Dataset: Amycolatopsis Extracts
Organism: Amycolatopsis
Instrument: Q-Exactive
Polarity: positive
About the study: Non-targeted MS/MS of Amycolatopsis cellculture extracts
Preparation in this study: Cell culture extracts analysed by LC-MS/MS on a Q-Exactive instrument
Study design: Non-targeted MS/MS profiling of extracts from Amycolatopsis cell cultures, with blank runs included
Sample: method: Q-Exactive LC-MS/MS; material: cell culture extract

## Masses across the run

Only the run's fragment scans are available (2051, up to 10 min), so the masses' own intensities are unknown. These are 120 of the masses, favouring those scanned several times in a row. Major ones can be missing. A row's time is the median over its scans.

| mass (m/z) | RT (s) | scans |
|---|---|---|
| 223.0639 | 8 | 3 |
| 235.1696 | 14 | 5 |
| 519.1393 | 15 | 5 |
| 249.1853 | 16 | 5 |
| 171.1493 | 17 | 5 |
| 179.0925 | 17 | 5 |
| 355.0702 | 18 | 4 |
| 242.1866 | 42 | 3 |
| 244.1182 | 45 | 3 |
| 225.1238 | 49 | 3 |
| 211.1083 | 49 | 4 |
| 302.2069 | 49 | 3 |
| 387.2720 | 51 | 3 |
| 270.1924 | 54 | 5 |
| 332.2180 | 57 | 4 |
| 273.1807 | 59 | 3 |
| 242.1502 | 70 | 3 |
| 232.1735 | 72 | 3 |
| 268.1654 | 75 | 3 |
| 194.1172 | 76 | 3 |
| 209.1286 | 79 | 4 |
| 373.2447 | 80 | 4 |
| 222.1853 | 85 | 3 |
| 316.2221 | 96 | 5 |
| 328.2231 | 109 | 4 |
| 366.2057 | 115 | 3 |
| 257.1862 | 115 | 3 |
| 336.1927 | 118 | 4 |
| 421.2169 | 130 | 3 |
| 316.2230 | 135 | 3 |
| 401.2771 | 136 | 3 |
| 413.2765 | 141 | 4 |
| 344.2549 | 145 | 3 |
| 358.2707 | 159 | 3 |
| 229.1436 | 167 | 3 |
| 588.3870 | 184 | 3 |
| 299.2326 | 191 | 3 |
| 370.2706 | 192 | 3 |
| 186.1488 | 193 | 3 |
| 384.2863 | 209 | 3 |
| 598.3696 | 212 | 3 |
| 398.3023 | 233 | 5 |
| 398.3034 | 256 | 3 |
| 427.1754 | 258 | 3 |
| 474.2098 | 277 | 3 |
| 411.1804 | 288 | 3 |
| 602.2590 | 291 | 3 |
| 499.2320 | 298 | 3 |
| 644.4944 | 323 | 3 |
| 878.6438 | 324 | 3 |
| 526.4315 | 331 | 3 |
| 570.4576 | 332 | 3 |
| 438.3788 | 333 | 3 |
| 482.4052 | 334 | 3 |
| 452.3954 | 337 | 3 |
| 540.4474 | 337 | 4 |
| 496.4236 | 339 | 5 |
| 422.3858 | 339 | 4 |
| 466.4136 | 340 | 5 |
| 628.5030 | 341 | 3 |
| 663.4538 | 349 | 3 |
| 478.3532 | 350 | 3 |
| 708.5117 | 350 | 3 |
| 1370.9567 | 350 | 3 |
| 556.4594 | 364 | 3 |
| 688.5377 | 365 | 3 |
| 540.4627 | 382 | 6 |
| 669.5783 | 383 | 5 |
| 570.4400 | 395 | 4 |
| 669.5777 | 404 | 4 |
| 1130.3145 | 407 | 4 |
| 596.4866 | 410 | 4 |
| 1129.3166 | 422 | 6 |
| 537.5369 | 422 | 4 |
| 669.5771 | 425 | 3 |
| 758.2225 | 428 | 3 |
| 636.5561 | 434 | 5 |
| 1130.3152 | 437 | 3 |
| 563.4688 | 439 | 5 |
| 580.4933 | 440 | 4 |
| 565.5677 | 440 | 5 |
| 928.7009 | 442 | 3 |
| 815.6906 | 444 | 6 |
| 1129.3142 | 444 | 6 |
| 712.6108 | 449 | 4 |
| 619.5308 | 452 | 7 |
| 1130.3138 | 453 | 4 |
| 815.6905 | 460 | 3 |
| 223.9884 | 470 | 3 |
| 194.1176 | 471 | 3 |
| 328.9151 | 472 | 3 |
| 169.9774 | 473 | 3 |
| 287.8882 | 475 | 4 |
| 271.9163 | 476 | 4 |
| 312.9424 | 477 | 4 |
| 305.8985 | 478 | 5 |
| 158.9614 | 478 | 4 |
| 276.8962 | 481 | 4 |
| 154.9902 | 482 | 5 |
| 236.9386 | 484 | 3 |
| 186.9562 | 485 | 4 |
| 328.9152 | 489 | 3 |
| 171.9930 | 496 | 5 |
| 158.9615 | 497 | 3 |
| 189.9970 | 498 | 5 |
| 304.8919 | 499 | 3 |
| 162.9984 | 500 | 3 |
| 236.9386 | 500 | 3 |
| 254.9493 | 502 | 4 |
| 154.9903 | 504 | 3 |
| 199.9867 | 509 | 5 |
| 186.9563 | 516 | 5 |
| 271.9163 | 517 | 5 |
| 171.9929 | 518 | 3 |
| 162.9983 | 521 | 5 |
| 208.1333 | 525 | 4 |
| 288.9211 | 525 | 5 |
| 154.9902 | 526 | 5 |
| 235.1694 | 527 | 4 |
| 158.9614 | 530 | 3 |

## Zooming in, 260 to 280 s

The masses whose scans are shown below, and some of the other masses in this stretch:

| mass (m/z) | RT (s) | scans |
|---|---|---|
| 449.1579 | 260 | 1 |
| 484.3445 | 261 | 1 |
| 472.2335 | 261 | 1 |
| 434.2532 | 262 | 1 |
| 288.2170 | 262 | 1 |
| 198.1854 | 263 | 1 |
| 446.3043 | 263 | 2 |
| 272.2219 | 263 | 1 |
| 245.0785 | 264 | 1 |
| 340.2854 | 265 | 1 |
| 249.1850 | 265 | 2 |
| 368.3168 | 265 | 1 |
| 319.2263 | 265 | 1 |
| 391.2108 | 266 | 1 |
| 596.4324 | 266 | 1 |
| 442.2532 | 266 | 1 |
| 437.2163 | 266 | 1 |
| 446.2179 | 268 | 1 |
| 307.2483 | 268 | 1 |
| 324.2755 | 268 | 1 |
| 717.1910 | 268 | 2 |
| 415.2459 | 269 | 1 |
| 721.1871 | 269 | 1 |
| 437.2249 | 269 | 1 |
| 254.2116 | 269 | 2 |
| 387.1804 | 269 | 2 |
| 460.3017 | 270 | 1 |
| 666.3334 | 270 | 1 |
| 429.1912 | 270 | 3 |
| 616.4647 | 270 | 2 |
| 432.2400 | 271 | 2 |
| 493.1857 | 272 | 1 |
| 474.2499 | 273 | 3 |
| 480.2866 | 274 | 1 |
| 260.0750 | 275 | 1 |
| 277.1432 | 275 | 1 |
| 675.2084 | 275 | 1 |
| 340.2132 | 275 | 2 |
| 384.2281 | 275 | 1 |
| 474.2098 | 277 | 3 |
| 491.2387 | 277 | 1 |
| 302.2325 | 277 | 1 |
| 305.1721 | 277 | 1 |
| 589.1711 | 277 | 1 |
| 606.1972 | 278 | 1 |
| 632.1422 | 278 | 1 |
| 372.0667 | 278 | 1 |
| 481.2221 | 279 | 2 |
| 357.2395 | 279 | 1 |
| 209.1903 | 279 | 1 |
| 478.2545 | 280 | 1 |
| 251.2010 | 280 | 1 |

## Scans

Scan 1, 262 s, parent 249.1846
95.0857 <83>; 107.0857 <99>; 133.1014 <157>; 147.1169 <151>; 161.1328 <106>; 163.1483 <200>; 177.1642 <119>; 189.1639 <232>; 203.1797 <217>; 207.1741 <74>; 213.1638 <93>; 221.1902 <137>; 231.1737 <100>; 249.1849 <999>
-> The ion is C16H25O2+. Estimated probability 1.00.
Peak formulas, by exact mass:
95.0857 = C7H11+ (C9H14O2 lost)
107.0857 = C8H11+ (C8H14O2 lost)
133.1014 = C10H13+ (C6H12O2 lost)
147.1169 = C11H15+ (C5H10O2 lost)
161.1328 = C12H17+ (C4H8O2 lost)
163.1483 = C12H19+ (C4H6O2 lost)
177.1642 = C13H21+ (C3H4O2 lost)
189.1639 = C14H21+ (C2H4O2 lost)
203.1797 = C15H23+ (CH2O2 lost)
207.1741 = C14H23O+ (C2H2O lost)
213.1638 = C16H21+ (2 H2O lost)
221.1902 = C15H25O+ (CO lost)
231.1737 = C16H23O+ (H2O lost)
249.1849 = precursor

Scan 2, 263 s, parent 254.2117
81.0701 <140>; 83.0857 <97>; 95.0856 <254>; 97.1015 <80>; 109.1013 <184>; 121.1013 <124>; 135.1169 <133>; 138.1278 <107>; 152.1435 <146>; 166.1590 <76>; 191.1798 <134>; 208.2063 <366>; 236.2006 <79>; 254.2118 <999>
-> The ion is C15H28NO2+. Estimated probability 0.99.
Peak formulas, by exact mass:
81.0701 = C6H9+ (C9H19NO2 lost)
83.0857 = C6H11+ (C9H17NO2 lost)
95.0856 = C7H11+ (C8H17NO2 lost)
97.1015 = C7H13+ (C8H15NO2 lost)
109.1013 = C8H13+ (C7H15NO2 lost)
121.1013 = C9H13+ (C6H15NO2 lost)
135.1169 = C10H15+ (C5H13NO2 lost)
138.1278 = C9H16N+ (C6H12O2 lost)
152.1435 = C10H18N+ (C5H10O2 lost)
166.1590 = C11H20N+ (C4H8O2 lost)
191.1798 = C14H23+ (CH5NO2 lost)
208.2063 = C14H26N+ (CH2O2 lost)
236.2006 = C15H26NO+ (H2O lost)
254.2118 = precursor

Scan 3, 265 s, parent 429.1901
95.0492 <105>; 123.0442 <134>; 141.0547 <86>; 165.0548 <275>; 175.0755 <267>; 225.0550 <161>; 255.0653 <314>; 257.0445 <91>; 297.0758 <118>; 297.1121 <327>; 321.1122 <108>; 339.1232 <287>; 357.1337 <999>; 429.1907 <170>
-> Best ion formula, uncertain: C24H29O7+. Estimated probability 0.65.
Peak formulas, by exact mass:
95.0492 = C6H7O+
123.0442 = C7H7O2+
141.0547 = C7H9O3+
165.0548 = C9H9O3+
175.0755 = C11H11O2+
225.0550 = C14H9O3+
255.0653 = C15H11O4+ (C9H18O3 lost)
257.0445 = C14H9O5+ (C10H20O2 lost)
297.0758 = C17H13O5+ (C7H16O2 lost)
297.1121 = C18H17O4+ (C6H12O3 lost)
339.1232 = C20H19O5+ (C4H10O2 lost)
357.1337 = C20H21O6+ (C4H8O lost)
429.1907 = precursor

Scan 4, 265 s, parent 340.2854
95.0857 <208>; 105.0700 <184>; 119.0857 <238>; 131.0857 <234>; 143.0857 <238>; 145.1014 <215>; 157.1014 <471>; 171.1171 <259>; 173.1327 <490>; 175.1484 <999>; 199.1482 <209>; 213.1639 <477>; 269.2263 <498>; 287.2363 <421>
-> Likely formula C20H34O3 ([M+NH4]+, ion C20H38NO3+). Estimated probability 0.85.
Peak formulas, by exact mass:
95.0857 = C7H11+
105.0700 = C8H9+
119.0857 = C9H11+
131.0857 = C10H11+
143.0857 = C11H11+
145.1014 = C11H13+
157.1014 = C12H13+
171.1171 = C13H15+
173.1327 = C13H17+
175.1484 = C13H19+
269.2263 = C20H29+
287.2363 = C20H31O+ (2 H2O + NH3 lost)

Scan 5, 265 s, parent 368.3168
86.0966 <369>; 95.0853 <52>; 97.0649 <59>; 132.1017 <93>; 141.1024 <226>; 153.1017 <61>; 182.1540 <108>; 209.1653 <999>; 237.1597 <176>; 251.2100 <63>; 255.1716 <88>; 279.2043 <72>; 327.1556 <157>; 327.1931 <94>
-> Best ion formula, uncertain: C22H42NO3+. This scan alone may not settle the call. Much of the strong signal is not assigned to this ion.

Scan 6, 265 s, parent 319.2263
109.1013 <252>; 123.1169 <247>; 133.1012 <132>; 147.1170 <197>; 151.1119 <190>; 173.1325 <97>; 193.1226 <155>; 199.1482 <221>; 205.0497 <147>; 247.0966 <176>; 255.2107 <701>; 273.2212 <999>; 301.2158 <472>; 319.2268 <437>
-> The ion is C20H31O3+. Estimated probability 1.00. Likely class: Prenol lipids.
Peak formulas, by exact mass:
109.1013 = C8H13+
123.1169 = C9H15+ (C11H16O3 lost)
133.1012 = C10H13+ (C10H18O3 lost)
147.1170 = C11H15+ (C9H16O3 lost)
151.1119 = C10H15O+ (C10H16O2 lost)
173.1325 = C13H17+ (C7H14O3 lost)
193.1226 = C12H17O2+ (C8H14O lost)
199.1482 = C15H19+ (C5H12O3 lost)
255.2107 = C19H27+ (CH2O2 + H2O lost)
273.2212 = C19H29O+ (CH2O2 lost)
301.2158 = C20H29O2+ (H2O lost)
319.2268 = precursor

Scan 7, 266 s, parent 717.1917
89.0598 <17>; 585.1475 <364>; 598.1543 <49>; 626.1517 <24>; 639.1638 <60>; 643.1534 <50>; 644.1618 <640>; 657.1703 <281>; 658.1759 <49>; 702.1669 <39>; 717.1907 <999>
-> Losses from the precursor: C2H4O2 to 657.1703, C5H8O4 to 585.1475. No formula scored well. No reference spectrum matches.

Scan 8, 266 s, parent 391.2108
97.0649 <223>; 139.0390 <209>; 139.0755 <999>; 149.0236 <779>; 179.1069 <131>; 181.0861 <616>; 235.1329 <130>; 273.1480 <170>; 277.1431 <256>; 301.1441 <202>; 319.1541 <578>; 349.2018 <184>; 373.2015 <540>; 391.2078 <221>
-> The ion is C22H31O6+. Estimated probability 0.99.
Peak formulas, by exact mass:
97.0649 = C6H9O+
139.0390 = C7H7O3+
139.0755 = C8H11O2+
149.0236 = C8H5O3+
179.1069 = C11H15O2+
181.0861 = C10H13O3+
235.1329 = C14H19O3+ (C8H12O3 lost)
273.1480 = C17H21O3+ (C5H10O3 lost)
277.1431 = C16H21O4+ (C6H10O2 lost)
301.1441 = C18H21O4+ (C4H10O2 lost)
319.1541 = C18H23O5+ (C4H8O lost)
349.2018 = C20H29O5+ (C2H2O lost)
373.2015 = C22H29O5+ (H2O lost)
391.2078 = precursor

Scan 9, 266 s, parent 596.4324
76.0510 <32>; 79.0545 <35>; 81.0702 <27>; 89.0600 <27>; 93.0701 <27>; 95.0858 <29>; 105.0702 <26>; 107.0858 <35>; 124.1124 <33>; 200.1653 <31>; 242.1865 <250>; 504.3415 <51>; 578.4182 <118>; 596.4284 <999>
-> The ion is best explained as C37H58NO5+.
Peak formulas, by exact mass:
79.0545 = C6H7+
81.0702 = C6H9+
93.0701 = C7H9+
95.0858 = C7H11+
105.0702 = C8H9+
107.0858 = C8H11+
124.1124 = C8H14N+
200.1653 = C11H22NO2+
578.4182 = C37H56NO4+ (H2O lost)
596.4284 = precursor

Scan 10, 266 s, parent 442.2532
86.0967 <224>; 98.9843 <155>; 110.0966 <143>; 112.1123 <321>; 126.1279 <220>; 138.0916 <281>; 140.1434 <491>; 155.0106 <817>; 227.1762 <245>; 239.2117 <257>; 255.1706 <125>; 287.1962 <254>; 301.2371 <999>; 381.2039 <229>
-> Low-mass fragments fit 140.1434 C9H18N+, 138.0916 C8H12NO+, 126.1279 C8H16N+, 112.1123 C7H14N+, 110.0966 C7H12N+, 86.0967 C5H12N+. Often a marker: 86.0967 (leucine or isoleucine immonium); isomers are possible. No formula scored well. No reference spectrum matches.

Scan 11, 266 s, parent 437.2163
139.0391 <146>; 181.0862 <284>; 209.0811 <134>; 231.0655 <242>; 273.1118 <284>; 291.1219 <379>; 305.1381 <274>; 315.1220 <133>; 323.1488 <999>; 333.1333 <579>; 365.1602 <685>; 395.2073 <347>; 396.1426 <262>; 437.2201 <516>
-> Losses from the precursor: C2H2O to 395.2073. Tentative formulas, best first: C23H33O8+, score 0.90. The first would be C23H32O8 as [M+H]+. Assuming C23H33O8+: peaks explained: 395.2073 C21H31O7+, 365.1602 C19H25O7+, 333.1333 C18H21O6+, 323.1488 C17H23O6+, 305.1381 C17H21O5+, 291.1219 C16H19O5+, 273.1118 C16H17O4+, 231.0655 C13H11O4+, 209.0811 C11H13O4+, 181.0862 C10H13O3+, 139.0391 C7H7O3+. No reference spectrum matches.

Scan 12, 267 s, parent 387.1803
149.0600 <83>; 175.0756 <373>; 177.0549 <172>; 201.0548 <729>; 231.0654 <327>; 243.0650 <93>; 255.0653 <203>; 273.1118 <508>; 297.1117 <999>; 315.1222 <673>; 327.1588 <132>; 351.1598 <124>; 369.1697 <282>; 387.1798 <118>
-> The ion is C22H27O6+. Estimated probability 1.00.
Peak formulas, by exact mass:
149.0600 = C9H9O2+
175.0756 = C11H11O2+
177.0549 = C10H9O3+
201.0548 = C12H9O3+ (C10H18O3 lost)
231.0654 = C13H11O4+ (C9H16O2 lost)
243.0650 = C14H11O4+ (C8H16O2 lost)
255.0653 = C15H11O4+ (C7H16O2 lost)
273.1118 = C16H17O4+ (C6H10O2 lost)
297.1117 = C18H17O4+ (C4H10O2 lost)
315.1222 = C18H19O5+ (C4H8O lost)
327.1588 = C20H23O4+ (C2H4O2 lost)
351.1598 = C22H23O4+ (2 H2O lost)
369.1697 = C22H25O5+ (H2O lost)
387.1798 = precursor

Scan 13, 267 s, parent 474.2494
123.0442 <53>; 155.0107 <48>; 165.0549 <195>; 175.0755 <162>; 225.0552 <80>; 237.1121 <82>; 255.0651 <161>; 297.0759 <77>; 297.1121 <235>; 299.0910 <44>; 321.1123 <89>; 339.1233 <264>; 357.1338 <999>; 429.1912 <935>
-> Losses from the precursor: C2H7N to 429.1912. Low-mass fragments fit 123.0442 C7H7O2+. No formula scored well. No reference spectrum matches.

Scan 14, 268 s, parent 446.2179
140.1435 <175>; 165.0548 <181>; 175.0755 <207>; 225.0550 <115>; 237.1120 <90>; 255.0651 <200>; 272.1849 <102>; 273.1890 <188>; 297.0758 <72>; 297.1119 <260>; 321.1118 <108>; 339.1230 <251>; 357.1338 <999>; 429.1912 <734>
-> Best ion formula, uncertain: C24H32NO7+. Estimated probability 0.70.
Peak formulas, by exact mass:
165.0548 = C9H9O3+
175.0755 = C11H11O2+
225.0550 = C14H9O3+
237.1120 = C13H17O4+
255.0651 = C15H11O4+ (C9H21NO3 lost)
272.1849 = C14H26NO4+ (C10H6O3 lost)
297.1119 = C18H17O4+ (C6H15NO3 lost)
357.1338 = C20H21O6+ (C4H11NO lost)
429.1912 = C24H29O7+ (NH3 lost)

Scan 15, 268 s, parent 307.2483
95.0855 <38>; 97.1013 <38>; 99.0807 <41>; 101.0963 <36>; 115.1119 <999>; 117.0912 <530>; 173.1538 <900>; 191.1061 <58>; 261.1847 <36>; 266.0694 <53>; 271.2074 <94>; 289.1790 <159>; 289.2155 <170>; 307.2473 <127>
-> Likely formula C16H34O5 ([M+H]+, ion C16H35O5+). Estimated probability 0.97. Likely class: Organooxygen compounds.
Peak formulas, by exact mass:
99.0807 = C6H11O+
115.1119 = C7H15O+ (C9H20O4 lost)
117.0912 = C6H13O2+ (C10H22O3 lost)
173.1538 = C10H21O2+ (C6H14O3 lost)
307.2473 = precursor

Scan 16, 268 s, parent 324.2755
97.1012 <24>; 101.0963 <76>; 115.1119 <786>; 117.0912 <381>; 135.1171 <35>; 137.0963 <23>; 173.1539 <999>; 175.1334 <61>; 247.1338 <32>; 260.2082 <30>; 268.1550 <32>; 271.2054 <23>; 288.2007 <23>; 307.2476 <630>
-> Appears at about the same time as scan 15, and the two masses fit one molecule, C16H34O5, as [M+H]+ there and [M+NH4]+ here. That would make the ion C16H38NO5+.
Peak formulas, by exact mass:
101.0963 = C6H13O+
115.1119 = C7H15O+
117.0912 = C6H13O2+
173.1539 = C10H21O2+
175.1334 = C9H19O3+
307.2476 = C16H35O5+ (NH3 lost)
Chance of each structure for C16H34O5 [M+NH4]+:
CCCCOCC(C)OCC(C)OCC(C)OCC(C)O, p=0.45
3-[3-[3-(3-butoxypropoxy)propoxy]propoxy]propan-1-ol, CCCCOCCCOCCCOCCCOCCCO, p=0.16
2-[2-[2-(2-butoxypropoxy)propoxy]propoxy]propan-1-ol, CCCCOC(C)COC(C)COC(C)COC(C)CO, p=0.04
other, p=0.35

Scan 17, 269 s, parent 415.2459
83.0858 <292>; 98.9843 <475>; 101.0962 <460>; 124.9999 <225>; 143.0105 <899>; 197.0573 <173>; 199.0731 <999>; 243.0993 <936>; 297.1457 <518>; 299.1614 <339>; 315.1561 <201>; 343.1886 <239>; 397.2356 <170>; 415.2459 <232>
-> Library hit: CCCCOCCOP(=O)(OCCOCCCC)OCCOCCC(C)O; C18H39O8P; [M+H]+.
Peak formulas, by exact mass:
83.0858 = C6H11+
98.9843 = H4O4P+
101.0962 = C6H13O+ (piece *CCOCCCC)
124.9999 = C2H6O4P+
143.0105 = C2H8O5P+
197.0573 = C6H14O5P+
199.0731 = C6H16O5P+
243.0993 = C8H20O6P+ (C10H20O2 lost)
297.1457 = C12H26O6P+ (C6H14O2 lost)
299.1614 = C12H28O6P+ (C6H12O2 lost)
315.1561 = C12H28O7P+ (piece *OP(=O)(OCCOCCCC)OCCOCCC(C)O)
343.1886 = C14H32O7P+ (C4H8O lost)
397.2356 = C18H38O7P+ (H2O lost)
415.2459 = precursor

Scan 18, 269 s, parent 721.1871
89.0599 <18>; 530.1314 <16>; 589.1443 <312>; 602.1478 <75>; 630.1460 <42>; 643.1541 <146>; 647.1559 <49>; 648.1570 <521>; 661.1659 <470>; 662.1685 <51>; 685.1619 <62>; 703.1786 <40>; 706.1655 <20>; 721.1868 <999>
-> Losses from the precursor: C2H4O2 to 661.1659, C5H8O4 to 589.1443. No formula scored well. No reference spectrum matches.

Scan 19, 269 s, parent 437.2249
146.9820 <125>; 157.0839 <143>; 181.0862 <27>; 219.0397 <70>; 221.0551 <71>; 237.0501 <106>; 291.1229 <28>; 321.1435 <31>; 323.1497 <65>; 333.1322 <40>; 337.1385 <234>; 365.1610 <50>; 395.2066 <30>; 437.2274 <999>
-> Likely formula C18H39O8P ([M+Na]+, ion C18H39NaO8P+). Estimated probability 0.93. Likely class: Organic phosphoric acids and derivatives.
Peak formulas, by exact mass:
146.9820 = C2H5NaO4P+
157.0839 = C6H14NaO3+
181.0862 = C10H13O3+
219.0397 = C6H13NaO5P+
221.0551 = C6H15NaO5P+
237.0501 = C6H15NaO6P+
321.1435 = C12H27NaO6P+ (C6H12O2 lost)
337.1385 = C12H27NaO7P+ (C6H12O lost)
437.2274 = precursor
Chance of each structure for C18H39O8P [M+Na]+:
bis(2-butoxyethyl) 2-(4-hydroxybutoxy)ethyl phosphate, CCCCOCCOP(=O)(OCCOCCCC)OCCOCCCCO, p=0.36
bis(2-butoxyethyl) 2-(3-hydroxybutoxy)ethyl phosphate, CCCCOCCOP(=O)(OCCOCCCC)OCCOCCC(C)O, p=0.25
bis(2-butoxyethyl) 2-(2-hydroxybutoxy)ethyl phosphate, CCCCOCCOP(=O)(OCCOCCCC)OCCOCC(O)CC (in silico), p=0.04
other, p=0.35

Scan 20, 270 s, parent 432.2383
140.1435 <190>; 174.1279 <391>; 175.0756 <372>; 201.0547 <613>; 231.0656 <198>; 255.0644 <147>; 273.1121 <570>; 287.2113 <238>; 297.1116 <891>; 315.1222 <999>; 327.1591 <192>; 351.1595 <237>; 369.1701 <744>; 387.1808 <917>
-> Best ion formula, uncertain: C24H34NO6+. Estimated probability 0.58.
Peak formulas, by exact mass:
140.1435 = C9H18N+
174.1279 = C12H16N+
175.0756 = C11H11O2+
201.0547 = C12H9O3+
231.0656 = C13H11O4+
273.1121 = C16H17O4+ (C8H17NO2 lost)
315.1222 = C18H19O5+ (C6H15NO lost)
327.1591 = C20H23O4+ (C4H11NO2 lost)
351.1595 = C22H23O4+
369.1701 = C22H25O5+
387.1808 = C22H27O6+ (C2H7N lost)

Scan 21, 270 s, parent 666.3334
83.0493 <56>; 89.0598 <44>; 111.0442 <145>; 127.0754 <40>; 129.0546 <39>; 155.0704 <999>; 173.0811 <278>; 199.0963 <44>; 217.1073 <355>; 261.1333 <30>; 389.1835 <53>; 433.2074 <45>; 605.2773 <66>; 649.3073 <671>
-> Likely formula C30H48O15 ([M+NH4]+, ion C30H52NO15+). Estimated probability 0.95. Likely class: Carboxylic acids and derivatives.
Peak formulas, by exact mass:
83.0493 = C5H7O+
89.0598 = C4H9O2+
111.0442 = C6H7O2+
127.0754 = C7H11O2+
155.0704 = C8H11O3+
173.0811 = C8H13O4+
199.0963 = C10H15O4+
217.1073 = C10H17O5+
433.2074 = C20H33O10+
649.3073 = C30H49O15+ (NH3 lost)
Chance of each structure for C30H48O15 [M+NH4]+:
O=C1CCCCC(=O)OCCOCCOC(=O)CCCCC(=O)OCCOCCOC(=O)CCCCC(=O)OCCOCCO1 (in silico), p=0.21
other, p=0.79

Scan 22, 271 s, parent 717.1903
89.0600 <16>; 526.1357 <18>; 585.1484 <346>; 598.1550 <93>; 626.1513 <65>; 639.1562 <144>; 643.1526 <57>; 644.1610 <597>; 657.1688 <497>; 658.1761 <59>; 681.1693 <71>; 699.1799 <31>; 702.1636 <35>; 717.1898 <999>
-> Losses from the precursor: 2 H2O to 681.1693, C2H4O2 to 657.1688, C5H8O4 to 585.1484. Tentative formulas, best first: C30H37O20+, score 0.71. The first would be C30H36O20 as [M+H]+. Assuming C30H37O20+: assigned product ions: 699.1799 C30H35O19+, 681.1693 C30H33O18+, 657.1688 C28H33O18+, 643.1526 C27H31O18+, 639.1562 C28H31O17+, 585.1484 C25H29O16+. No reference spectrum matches.

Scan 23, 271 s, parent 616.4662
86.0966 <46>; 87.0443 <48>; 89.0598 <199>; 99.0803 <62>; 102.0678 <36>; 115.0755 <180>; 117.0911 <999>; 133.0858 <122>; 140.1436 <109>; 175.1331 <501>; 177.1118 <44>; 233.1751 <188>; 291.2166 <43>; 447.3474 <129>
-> Likely PPG (10), CC(O)COC(C)COC(C)COC(C)COC(C)COC(C)COC(C)COC(C)COC(C)COC(C)CO or a close isomer (C30H62O11, [M+NH4]+). Estimated probability 0.88. Likely class: Organooxygen compounds.
Peak formulas, by exact mass:
87.0443 = C4H7O2+
89.0598 = C4H9O2+
99.0803 = C6H11O+
115.0755 = C6H11O2+
117.0911 = C6H13O2+
133.0858 = C6H13O3+
175.1331 = C9H19O3+
177.1118 = C8H17O4+
233.1751 = C12H25O4+
291.2166 = C15H31O5+
Chance of each structure for C30H62O11 [M+NH4]+:
PPG (10), CC(O)COC(C)COC(C)COC(C)COC(C)COC(C)COC(C)COC(C)COC(C)COC(C)CO, p=0.47
CC(O)COC(C)COC(C)COC(C)COC(C)COCC(C)OCC(C)OCC(C)OCC(C)OCC(C)O, p=0.05
other, p=0.48

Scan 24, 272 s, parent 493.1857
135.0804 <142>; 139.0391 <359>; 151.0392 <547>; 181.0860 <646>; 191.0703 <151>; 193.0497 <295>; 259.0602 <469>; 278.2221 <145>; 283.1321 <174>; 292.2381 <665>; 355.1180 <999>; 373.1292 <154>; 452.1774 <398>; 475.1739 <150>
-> Best ion formula, uncertain: C28H29O8+. Estimated probability 0.55.
Peak formulas, by exact mass:
135.0804 = C9H11O+
139.0391 = C7H7O3+
151.0392 = C8H7O3+
181.0860 = C10H13O3+
191.0703 = C11H11O3+
193.0497 = C10H9O4+
259.0602 = C14H11O5+
283.1321 = C18H19O3+
355.1180 = C20H19O6+ (C8H10O2 lost)
373.1292 = C20H21O7+ (C8H8O lost)
475.1739 = C28H27O7+ (H2O lost)

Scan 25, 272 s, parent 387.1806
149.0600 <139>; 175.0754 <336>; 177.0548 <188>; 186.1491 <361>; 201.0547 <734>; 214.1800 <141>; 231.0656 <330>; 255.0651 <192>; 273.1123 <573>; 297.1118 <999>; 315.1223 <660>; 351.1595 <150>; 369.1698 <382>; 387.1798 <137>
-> Likely formula C22H26O6 ([M+H]+, ion C22H27O6+). Estimated probability 0.82.
Peak formulas, by exact mass:
149.0600 = C9H9O2+
175.0754 = C11H11O2+
177.0548 = C10H9O3+
201.0547 = C12H9O3+ (C10H18O3 lost)
231.0656 = C13H11O4+ (C9H16O2 lost)
255.0651 = C15H11O4+ (C7H16O2 lost)
273.1123 = C16H17O4+ (C6H10O2 lost)
297.1118 = C18H17O4+ (C4H10O2 lost)
315.1223 = C18H19O5+ (C4H8O lost)
351.1595 = C22H23O4+ (2 H2O lost)
369.1698 = C22H25O5+ (H2O lost)
387.1798 = precursor

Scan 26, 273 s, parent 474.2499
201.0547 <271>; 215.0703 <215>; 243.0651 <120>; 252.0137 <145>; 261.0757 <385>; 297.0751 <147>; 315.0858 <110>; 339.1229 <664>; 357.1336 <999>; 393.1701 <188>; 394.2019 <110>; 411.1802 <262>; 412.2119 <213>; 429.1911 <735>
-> Losses from the precursor: C2H7N to 429.1911. Tentative formulas, best first: C26H36NO7+, score 0.56. Assuming C26H36NO7+: assigned ions: 429.1911 C24H29O7+, 412.2119 C24H30NO5+, 411.1802 C24H27O6+, 394.2019 C24H28NO4+, 393.1701 C24H25O5+, 357.1336 C20H21O6+, 315.0858 C17H15O6+, 261.0757 C14H13O5+, 252.0137 C10H6NO7+, 243.0651 C14H11O4+, 215.0703 C13H11O3+, 201.0547 C12H9O3+. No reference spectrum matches.

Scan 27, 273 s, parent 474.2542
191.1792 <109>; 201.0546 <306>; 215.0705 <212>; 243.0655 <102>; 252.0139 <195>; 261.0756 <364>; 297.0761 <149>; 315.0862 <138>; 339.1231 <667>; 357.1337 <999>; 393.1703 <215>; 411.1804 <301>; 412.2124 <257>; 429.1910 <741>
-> No formula scored well. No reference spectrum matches.

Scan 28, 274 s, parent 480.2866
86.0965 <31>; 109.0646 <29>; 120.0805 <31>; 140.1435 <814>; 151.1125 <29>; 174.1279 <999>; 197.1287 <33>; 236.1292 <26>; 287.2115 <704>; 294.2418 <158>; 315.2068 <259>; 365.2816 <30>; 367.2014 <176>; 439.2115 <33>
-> Likely formula C28H37N3O4 ([M+H]+, ion C28H38N3O4+). Estimated probability 0.85. Likely class: Carboxylic acids and derivatives.
Peak formulas, by exact mass:
140.1435 = C9H18N+
174.1279 = C12H16N+
287.2115 = C18H27N2O+ (C10H11NO3 lost)
294.2418 = C18H32NO2+ (C10H6N2O2 lost)
315.2068 = C19H27N2O2+ (C9H11NO2 lost)
367.2014 = C22H27N2O3+ (C6H11NO lost)

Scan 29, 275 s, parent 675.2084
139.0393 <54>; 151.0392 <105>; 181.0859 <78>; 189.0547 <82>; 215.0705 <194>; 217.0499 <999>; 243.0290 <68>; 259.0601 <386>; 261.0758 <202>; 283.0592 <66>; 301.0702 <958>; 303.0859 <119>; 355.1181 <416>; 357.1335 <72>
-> Tentative formulas, best first: C36H35O13+, score 0.73. The first would be C36H34O13 as [M+H]+. Assuming C36H35O13+: assigned ions: 357.1335 C20H21O6+, 355.1181 C20H19O6+, 303.0859 C16H15O6+, 301.0702 C16H13O6+, 283.0592 C16H11O5+, 261.0758 C14H13O5+, 259.0601 C14H11O5+, 243.0290 C13H7O5+, 217.0499 C12H9O4+, 215.0705 C13H11O3+, 189.0547 C11H9O3+, 181.0859 C10H13O3+, 151.0392 C8H7O3+, 139.0393 C7H7O3+. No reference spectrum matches.

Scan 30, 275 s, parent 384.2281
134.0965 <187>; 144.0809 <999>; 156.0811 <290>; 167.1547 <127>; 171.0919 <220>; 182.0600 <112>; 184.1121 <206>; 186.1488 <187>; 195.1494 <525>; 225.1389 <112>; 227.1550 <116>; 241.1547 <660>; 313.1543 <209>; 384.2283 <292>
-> Likely formula C22H29N3O3 ([M+H]+, ion C22H30N3O3+). Estimated probability 0.86. Likely class: Carboxylic acids and derivatives.
Peak formulas, by exact mass:
134.0965 = C9H12N+
144.0809 = C10H10N+
156.0811 = C11H10N+
167.1547 = C10H19N2+
171.0919 = C11H11N2+
182.0600 = C12H8NO+
184.1121 = C13H14N+
186.1488 = C10H20NO2+ (C12H10N2O lost)
195.1494 = C11H19N2O+ (C11H11NO2 lost)
225.1389 = C15H17N2+ (C7H13NO3 lost)
227.1550 = C15H19N2+ (C7H11NO3 lost)
241.1547 = C12H21N2O3+ (C10H9N lost)
313.1543 = C18H21N2O3+ (C4H9N lost)
384.2283 = precursor

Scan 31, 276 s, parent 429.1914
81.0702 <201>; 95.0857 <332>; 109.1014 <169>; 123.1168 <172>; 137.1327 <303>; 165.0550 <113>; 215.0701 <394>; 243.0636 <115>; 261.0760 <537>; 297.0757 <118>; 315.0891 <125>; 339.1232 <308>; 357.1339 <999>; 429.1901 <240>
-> Best ion formula, uncertain: C24H29O7+. Estimated probability 0.59.
Peak formulas, by exact mass:
81.0702 = C6H9+
95.0857 = C7H11+
109.1014 = C8H13+
123.1168 = C9H15+
137.1327 = C10H17+
165.0550 = C9H9O3+
215.0701 = C13H11O3+
261.0760 = C14H13O5+ (C10H16O2 lost)
297.0757 = C17H13O5+ (C7H16O2 lost)
339.1232 = C20H19O5+ (C4H10O2 lost)
357.1339 = C20H21O6+ (C4H8O lost)
429.1901 = precursor

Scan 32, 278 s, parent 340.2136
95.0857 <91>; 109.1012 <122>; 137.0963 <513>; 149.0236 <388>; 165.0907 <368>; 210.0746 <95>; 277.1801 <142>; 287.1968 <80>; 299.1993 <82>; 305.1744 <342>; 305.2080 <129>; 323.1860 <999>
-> Likely formula C18H26O5 ([M+NH4]+, ion C18H30NO5+). Estimated probability 0.82.
Peak formulas, by exact mass:
95.0857 = C7H11+
109.1012 = C8H13+
137.0963 = C9H13O+
149.0236 = C8H5O3+
165.0907 = C10H13O2+ (C8H17NO3 lost)
277.1801 = C17H25O3+ (CH5NO2 lost)
305.1744 = C18H25O4+ (H2O + NH3 lost)
323.1860 = C18H27O5+ (NH3 lost)

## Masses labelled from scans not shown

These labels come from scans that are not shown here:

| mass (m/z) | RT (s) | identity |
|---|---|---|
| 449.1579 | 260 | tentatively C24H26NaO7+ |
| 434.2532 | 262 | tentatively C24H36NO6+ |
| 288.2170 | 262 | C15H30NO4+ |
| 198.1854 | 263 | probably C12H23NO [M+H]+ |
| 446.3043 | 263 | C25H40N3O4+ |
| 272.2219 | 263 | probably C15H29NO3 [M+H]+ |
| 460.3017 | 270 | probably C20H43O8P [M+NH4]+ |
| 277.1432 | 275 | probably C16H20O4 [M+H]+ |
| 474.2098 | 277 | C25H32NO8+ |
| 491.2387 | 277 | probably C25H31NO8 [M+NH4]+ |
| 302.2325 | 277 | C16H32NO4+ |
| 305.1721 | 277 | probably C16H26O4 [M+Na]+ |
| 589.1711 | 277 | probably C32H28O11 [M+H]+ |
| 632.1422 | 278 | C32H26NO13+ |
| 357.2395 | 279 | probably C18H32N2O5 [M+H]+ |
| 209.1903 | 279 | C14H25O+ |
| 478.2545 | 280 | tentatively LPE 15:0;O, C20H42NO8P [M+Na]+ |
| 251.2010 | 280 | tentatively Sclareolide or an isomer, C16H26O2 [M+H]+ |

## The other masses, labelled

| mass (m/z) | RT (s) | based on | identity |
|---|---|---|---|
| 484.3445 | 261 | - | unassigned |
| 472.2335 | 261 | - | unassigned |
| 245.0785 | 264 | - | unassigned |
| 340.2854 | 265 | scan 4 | probably C20H34O3 [M+NH4]+ |
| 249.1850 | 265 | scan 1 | C16H25O2+ |
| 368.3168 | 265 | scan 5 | tentatively C22H42NO3+ (the spectrum may be mixed) |
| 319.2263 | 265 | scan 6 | C20H31O3+ |
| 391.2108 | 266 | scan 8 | C22H31O6+ |
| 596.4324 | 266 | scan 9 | C37H58NO5+ |
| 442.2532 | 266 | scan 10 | unassigned |
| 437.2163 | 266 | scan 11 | unassigned |
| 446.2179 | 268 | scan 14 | tentatively C24H32NO7+ |
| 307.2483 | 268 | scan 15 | probably C16H34O5 [M+H]+ |
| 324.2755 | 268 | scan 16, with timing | probably [M+NH4]+ of the molecule that gives 307.2483 (C16H34O5) |
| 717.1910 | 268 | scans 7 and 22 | unassigned |
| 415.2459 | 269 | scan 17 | putatively CCCCOCCOP(=O)(OCCOCCCC)OCCOCCC(C)O, C18H39O8P [M+H]+, usually a lab contaminant |
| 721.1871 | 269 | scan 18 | unassigned |
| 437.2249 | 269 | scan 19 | probably C18H39O8P [M+Na]+ |
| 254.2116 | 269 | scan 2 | C15H28NO2+ |
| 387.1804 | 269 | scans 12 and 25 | probably C22H26O6 [M+H]+ |
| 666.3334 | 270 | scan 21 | probably C30H48O15 [M+NH4]+ |
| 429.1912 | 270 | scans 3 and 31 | tentatively C24H29O7+ |
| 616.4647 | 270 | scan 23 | likely PPG (10) or an isomer, C30H62O11 [M+NH4]+, usually a lab contaminant |
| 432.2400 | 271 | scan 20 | tentatively C24H34NO6+ |
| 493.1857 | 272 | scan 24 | tentatively C28H29O8+ |
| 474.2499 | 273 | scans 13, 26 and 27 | unassigned |
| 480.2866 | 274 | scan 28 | probably C28H37N3O4 [M+H]+ |
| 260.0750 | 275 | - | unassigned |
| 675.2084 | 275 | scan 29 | unassigned |
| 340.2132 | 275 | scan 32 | probably C18H26O5 [M+NH4]+ |
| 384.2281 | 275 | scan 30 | probably C22H29N3O3 [M+H]+ |
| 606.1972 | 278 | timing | probably [M+NH4]+ of the molecule that gives 589.1711 (C32H28O11) |
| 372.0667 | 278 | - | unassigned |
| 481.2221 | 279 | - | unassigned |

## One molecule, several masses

- At 268 s, 2 masses probably come from one molecule, C16H34O5: 307.2483 [M+H]+ and 324.2755 [M+NH4]+.
- At 277 s, 2 masses probably come from one molecule, C32H28O11: 589.1711 [M+H]+ and 606.1972 [M+NH4]+.